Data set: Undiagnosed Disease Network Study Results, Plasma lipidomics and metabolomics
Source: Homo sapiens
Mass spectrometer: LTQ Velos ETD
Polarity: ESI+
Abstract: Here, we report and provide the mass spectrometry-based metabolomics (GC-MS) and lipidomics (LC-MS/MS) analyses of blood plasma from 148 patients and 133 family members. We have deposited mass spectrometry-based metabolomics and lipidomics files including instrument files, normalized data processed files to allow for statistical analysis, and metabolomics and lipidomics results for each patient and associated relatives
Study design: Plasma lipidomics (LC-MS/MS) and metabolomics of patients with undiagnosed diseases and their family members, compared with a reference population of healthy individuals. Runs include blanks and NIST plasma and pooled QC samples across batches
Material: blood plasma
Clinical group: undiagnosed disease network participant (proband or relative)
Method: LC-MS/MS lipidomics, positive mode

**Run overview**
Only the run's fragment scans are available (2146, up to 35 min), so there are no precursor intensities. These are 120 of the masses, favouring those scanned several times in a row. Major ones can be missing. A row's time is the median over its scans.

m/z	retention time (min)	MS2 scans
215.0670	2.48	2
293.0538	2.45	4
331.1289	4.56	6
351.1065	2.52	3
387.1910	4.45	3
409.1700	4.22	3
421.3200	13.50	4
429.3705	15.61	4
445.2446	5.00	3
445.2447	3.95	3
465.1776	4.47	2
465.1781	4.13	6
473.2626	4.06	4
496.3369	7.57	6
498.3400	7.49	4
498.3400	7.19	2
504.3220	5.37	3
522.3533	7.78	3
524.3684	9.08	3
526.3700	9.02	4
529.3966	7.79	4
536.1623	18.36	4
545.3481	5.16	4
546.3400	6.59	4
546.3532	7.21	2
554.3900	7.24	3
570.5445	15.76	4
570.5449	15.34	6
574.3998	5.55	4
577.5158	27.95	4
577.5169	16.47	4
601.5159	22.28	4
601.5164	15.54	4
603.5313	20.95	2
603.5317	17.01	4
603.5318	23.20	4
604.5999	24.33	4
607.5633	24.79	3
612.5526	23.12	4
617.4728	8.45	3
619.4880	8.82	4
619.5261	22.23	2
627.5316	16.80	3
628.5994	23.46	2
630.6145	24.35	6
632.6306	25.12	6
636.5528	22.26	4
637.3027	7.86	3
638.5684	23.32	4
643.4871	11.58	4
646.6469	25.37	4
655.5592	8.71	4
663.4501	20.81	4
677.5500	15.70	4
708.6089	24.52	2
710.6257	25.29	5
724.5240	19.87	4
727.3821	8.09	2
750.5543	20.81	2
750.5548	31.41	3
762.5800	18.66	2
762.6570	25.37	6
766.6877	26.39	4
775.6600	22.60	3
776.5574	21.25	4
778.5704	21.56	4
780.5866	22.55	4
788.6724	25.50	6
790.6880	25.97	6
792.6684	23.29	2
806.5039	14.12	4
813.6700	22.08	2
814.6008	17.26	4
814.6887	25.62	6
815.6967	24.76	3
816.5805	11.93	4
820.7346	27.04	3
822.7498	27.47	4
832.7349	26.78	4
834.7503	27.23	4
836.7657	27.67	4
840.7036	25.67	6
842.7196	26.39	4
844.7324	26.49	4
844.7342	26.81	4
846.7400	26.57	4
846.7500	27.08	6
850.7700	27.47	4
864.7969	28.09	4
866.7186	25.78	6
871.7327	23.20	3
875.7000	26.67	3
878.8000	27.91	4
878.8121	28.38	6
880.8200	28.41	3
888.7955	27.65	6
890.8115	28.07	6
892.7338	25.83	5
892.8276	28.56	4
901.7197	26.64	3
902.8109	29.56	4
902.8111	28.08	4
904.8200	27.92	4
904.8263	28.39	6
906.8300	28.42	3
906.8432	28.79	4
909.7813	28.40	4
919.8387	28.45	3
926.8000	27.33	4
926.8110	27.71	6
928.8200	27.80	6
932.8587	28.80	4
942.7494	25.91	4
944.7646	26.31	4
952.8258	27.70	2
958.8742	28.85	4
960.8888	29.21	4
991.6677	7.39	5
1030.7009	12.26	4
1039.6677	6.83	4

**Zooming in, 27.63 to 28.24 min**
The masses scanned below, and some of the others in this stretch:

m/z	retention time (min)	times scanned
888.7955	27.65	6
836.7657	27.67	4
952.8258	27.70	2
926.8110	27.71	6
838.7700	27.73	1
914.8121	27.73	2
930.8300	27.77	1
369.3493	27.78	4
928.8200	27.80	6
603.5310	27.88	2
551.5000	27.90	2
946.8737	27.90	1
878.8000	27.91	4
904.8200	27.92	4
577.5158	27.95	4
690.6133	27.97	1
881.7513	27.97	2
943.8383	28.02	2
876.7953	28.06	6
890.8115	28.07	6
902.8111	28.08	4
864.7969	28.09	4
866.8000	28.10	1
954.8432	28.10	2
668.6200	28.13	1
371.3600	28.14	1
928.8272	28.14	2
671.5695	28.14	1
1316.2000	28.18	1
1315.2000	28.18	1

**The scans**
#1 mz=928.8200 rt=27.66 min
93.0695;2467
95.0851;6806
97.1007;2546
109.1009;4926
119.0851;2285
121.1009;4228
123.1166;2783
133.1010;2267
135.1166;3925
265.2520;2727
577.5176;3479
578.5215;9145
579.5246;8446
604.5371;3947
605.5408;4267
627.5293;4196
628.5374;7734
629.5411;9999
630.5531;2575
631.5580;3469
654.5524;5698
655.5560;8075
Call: Composition C59H108NO6+; not identified further. The selected precursor is its M+2 isotope peak.

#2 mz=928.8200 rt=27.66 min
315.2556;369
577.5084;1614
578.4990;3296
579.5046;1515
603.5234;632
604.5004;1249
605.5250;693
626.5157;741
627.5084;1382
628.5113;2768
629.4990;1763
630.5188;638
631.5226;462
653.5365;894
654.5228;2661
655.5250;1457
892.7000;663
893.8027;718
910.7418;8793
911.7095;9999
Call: Ion formula probably C59H108NO6+. The selected precursor is its M+2 isotope peak.

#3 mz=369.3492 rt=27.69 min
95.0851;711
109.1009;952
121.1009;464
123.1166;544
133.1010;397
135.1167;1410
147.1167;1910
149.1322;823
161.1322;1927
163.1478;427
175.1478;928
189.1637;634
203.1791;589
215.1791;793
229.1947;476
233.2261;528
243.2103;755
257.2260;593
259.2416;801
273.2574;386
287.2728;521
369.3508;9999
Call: Composition C27H45+; not identified further. Likely class: Steroids and steroid derivatives.
Fragment ions:
95.0851 = C7H11+
109.1009 = C8H13+
121.1009 = C9H13+
123.1166 = C9H15+
133.1010 = C10H13+
135.1167 = C10H15+
147.1167 = C11H15+
149.1322 = C11H17+
161.1322 = C12H17+
163.1478 = C12H19+
175.1478 = C13H19+
189.1637 = C14H21+
203.1791 = C15H23+
215.1791 = C16H23+
229.1947 = C17H25+
233.2261 = C17H29+
243.2103 = C18H27+
257.2260 = C19H29+
259.2416 = C19H31+
273.2574 = C20H33+ (loss of C7H12)
287.2728 = C21H35+ (loss of C6H10)
369.3508 = C27H45+ (precursor)

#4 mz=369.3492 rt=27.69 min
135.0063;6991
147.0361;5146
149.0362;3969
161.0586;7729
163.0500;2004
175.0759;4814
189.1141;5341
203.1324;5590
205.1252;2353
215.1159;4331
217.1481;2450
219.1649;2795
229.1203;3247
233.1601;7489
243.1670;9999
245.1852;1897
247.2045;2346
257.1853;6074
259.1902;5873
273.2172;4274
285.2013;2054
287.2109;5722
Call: Composition C27H45+; not identified further. A better scan would help confirm this. Some main peaks are unassigned, so the spectrum may be mixed.

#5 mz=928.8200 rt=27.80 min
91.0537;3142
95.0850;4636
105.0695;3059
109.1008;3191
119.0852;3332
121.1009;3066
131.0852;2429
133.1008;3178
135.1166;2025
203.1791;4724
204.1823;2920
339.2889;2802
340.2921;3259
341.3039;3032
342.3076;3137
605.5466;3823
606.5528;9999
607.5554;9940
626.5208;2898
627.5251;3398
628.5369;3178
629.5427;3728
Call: Composition C59H108NO6+; not identified further. Likely class: Glycerolipids. The selected precursor is its M+2 isotope peak.

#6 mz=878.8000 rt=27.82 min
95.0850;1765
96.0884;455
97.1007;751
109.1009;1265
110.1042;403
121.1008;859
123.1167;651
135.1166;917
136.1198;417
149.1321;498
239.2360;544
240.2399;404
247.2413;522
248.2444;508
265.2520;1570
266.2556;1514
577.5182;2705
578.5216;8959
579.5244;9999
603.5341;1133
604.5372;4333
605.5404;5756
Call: Ion formula probably C55H106NO6+. The selected precursor is its M+2 isotope peak.

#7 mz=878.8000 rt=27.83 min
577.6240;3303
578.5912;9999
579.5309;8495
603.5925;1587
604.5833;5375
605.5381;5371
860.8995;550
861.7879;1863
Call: Ion formula probably C55H106NO6+. The selected precursor is its M+2 isotope peak.

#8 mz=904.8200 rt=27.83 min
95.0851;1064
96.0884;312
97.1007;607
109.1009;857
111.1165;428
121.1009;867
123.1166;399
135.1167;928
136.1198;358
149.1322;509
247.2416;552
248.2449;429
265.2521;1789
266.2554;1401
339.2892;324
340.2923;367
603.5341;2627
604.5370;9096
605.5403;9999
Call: Composition C57H108NO6+; not identified further. The selected precursor is its M+2 isotope peak.

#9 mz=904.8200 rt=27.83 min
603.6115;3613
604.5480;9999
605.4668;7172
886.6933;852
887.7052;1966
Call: Ion formula probably C57H108NO6+. The selected precursor is its M+2 isotope peak.

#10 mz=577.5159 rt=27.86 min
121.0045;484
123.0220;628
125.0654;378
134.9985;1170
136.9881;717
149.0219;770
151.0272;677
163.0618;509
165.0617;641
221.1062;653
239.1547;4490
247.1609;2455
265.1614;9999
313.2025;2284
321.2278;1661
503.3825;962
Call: Ion formula probably C37H69O4+. A better scan would help confirm this. Some main peaks are unassigned, so the spectrum may be mixed.

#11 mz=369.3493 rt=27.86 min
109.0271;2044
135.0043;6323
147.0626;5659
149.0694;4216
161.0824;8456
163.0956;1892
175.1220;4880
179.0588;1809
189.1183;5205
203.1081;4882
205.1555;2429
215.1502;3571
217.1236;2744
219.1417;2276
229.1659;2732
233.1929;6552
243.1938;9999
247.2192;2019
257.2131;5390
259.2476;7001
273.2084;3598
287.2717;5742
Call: Ion formula probably C27H45+. A better scan would help confirm this. Some main peaks are unassigned, so the spectrum may be mixed.

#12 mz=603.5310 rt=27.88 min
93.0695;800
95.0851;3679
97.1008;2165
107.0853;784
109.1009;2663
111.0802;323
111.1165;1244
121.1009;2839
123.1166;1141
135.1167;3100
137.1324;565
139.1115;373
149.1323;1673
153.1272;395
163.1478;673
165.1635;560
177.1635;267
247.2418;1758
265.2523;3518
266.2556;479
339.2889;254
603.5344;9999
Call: Composition C39H71O4+; not identified further.
Fragment ions:
93.0695 = C7H9+
95.0851 = C7H11+
97.1008 = C7H13+
107.0853 = C8H11+
109.1009 = C8H13+
111.0802 = C7H11O+
111.1165 = C8H15+
121.1009 = C9H13+
123.1166 = C9H15+
135.1167 = C10H15+
137.1324 = C10H17+
139.1115 = C9H15O+
149.1323 = C11H17+
153.1272 = C10H17O+
163.1478 = C12H19+
165.1635 = C12H21+
177.1635 = C13H21+
247.2418 = C18H31+
265.2523 = C18H33O+
339.2889 = C21H39O3+
603.5344 = C39H71O4+ (precursor)

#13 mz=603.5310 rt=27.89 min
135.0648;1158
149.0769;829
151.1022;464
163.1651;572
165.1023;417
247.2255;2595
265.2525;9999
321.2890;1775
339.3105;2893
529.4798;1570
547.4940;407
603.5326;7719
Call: Ion formula probably C39H71O4+.
Fragment ions:
135.0648 = C5H11O4+
247.2255 = C14H31O3+
265.2525 = C18H33O+
603.5326 = C39H71O4+ (precursor)

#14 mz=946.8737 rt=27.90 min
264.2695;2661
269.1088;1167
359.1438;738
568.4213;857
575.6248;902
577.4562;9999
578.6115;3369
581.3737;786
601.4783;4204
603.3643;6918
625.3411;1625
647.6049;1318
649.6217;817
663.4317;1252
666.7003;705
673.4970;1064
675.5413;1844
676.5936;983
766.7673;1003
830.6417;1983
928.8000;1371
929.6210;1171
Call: Ion formula probably C60H116NO6+. Some main peaks are unassigned, so the spectrum may be mixed.

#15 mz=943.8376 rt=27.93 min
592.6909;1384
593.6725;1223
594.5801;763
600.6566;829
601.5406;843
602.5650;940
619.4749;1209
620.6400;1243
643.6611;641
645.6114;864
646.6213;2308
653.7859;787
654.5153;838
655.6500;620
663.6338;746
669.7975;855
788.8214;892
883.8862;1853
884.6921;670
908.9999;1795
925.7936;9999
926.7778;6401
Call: Ion formula probably C59H111N2O6+. Another ion of the same compound would help confirm this. Some main peaks are unassigned, so the spectrum may be mixed.

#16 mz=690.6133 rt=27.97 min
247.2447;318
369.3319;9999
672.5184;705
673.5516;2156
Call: Ion formula probably C47H80NO2+. A better scan would help confirm this. Some main peaks are unassigned, so the spectrum may be mixed.

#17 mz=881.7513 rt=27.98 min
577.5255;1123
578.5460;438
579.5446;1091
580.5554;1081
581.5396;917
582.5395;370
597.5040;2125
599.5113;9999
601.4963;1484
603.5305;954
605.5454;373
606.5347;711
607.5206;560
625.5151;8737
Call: Composition C55H102NaO6+; not identified further. Likely class: Glycerolipids. A better scan would help confirm this.
Fragment ions:
579.5446 = C39H72NaO+
597.5040 = C34H70NaO6+
625.5151 = C39H70NaO4+

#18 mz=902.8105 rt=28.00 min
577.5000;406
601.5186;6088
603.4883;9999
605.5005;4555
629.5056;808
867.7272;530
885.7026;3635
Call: Ion formula probably C57H108NO6+. A better scan would help confirm this.

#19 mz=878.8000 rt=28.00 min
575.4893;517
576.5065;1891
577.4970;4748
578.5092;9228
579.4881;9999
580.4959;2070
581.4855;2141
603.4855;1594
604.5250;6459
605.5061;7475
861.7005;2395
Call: Ion formula probably C55H106NO6+. The selected precursor is its M+2 isotope peak.

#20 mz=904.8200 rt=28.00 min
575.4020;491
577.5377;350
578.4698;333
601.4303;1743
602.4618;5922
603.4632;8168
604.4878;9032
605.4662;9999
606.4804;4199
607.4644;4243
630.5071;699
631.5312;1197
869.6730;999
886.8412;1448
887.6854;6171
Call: Ion formula probably C57H108NO6+. The selected precursor is its M+2 isotope peak.

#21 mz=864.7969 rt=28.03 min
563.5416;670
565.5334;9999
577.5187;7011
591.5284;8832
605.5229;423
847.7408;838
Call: Level 3: TG 51:1 | C54H102O6 | [M+NH4]+.
Fragment ions:
577.5187 = C37H69O4+

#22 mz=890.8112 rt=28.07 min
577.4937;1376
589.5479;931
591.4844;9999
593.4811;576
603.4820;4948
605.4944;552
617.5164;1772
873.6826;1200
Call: Ion formula probably C56H108NO6+.
Fragment ions:
591.4844 = C36H65NO5+•

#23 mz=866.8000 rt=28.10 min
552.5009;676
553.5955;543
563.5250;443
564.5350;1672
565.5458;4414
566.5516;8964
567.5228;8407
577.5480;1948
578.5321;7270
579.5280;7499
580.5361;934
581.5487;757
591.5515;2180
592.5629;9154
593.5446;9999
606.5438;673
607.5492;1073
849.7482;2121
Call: Ion formula probably C54H106NO6+. The selected precursor is its M+2 isotope peak.

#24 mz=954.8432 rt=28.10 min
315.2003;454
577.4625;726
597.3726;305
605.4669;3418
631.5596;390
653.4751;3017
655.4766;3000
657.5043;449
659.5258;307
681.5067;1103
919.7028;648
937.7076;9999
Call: Ion formula probably C61H112NO6+. Some main peaks are unassigned, so the spectrum may be mixed.

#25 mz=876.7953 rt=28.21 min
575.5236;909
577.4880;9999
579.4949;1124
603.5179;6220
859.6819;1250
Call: Ion formula probably C55H106NO6+.

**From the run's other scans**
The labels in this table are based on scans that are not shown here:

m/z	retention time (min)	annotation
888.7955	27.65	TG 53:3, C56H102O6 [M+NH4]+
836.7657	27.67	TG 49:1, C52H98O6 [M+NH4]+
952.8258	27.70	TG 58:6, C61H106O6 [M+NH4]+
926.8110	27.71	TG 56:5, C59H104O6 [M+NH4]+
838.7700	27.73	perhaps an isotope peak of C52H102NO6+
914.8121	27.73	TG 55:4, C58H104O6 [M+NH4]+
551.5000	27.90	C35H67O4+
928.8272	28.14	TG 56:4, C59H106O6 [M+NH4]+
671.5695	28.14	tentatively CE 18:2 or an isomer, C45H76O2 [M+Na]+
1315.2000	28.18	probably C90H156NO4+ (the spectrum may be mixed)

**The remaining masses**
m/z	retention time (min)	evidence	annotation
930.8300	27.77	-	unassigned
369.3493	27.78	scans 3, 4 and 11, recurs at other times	C27H45+ (perhaps background, or a peak's tail)
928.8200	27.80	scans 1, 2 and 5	perhaps an isotope peak of C59H108NO6+
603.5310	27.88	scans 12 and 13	C39H71O4+
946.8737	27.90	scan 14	tentatively C60H116NO6+ (the spectrum may be mixed)
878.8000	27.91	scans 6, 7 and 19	perhaps an isotope peak of C55H106NO6+
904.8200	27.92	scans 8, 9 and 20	perhaps an isotope peak of C57H108NO6+
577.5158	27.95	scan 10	tentatively C37H69O4+ (the spectrum may be mixed)
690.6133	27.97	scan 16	tentatively C47H80NO2+ (the spectrum may be mixed)
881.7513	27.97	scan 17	probably C55H102NaO6+
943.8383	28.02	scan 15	tentatively C59H111N2O6+ (the spectrum may be mixed)
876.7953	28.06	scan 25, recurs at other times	tentatively C55H106NO6+ (perhaps background, or a peak's tail)
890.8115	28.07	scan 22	tentatively C56H108NO6+
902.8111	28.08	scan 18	tentatively C57H108NO6+
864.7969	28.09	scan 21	TG 51:1, C54H102O6 [M+NH4]+
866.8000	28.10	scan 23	perhaps an isotope peak of C54H106NO6+
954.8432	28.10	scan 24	tentatively C61H112NO6+ (the spectrum may be mixed)
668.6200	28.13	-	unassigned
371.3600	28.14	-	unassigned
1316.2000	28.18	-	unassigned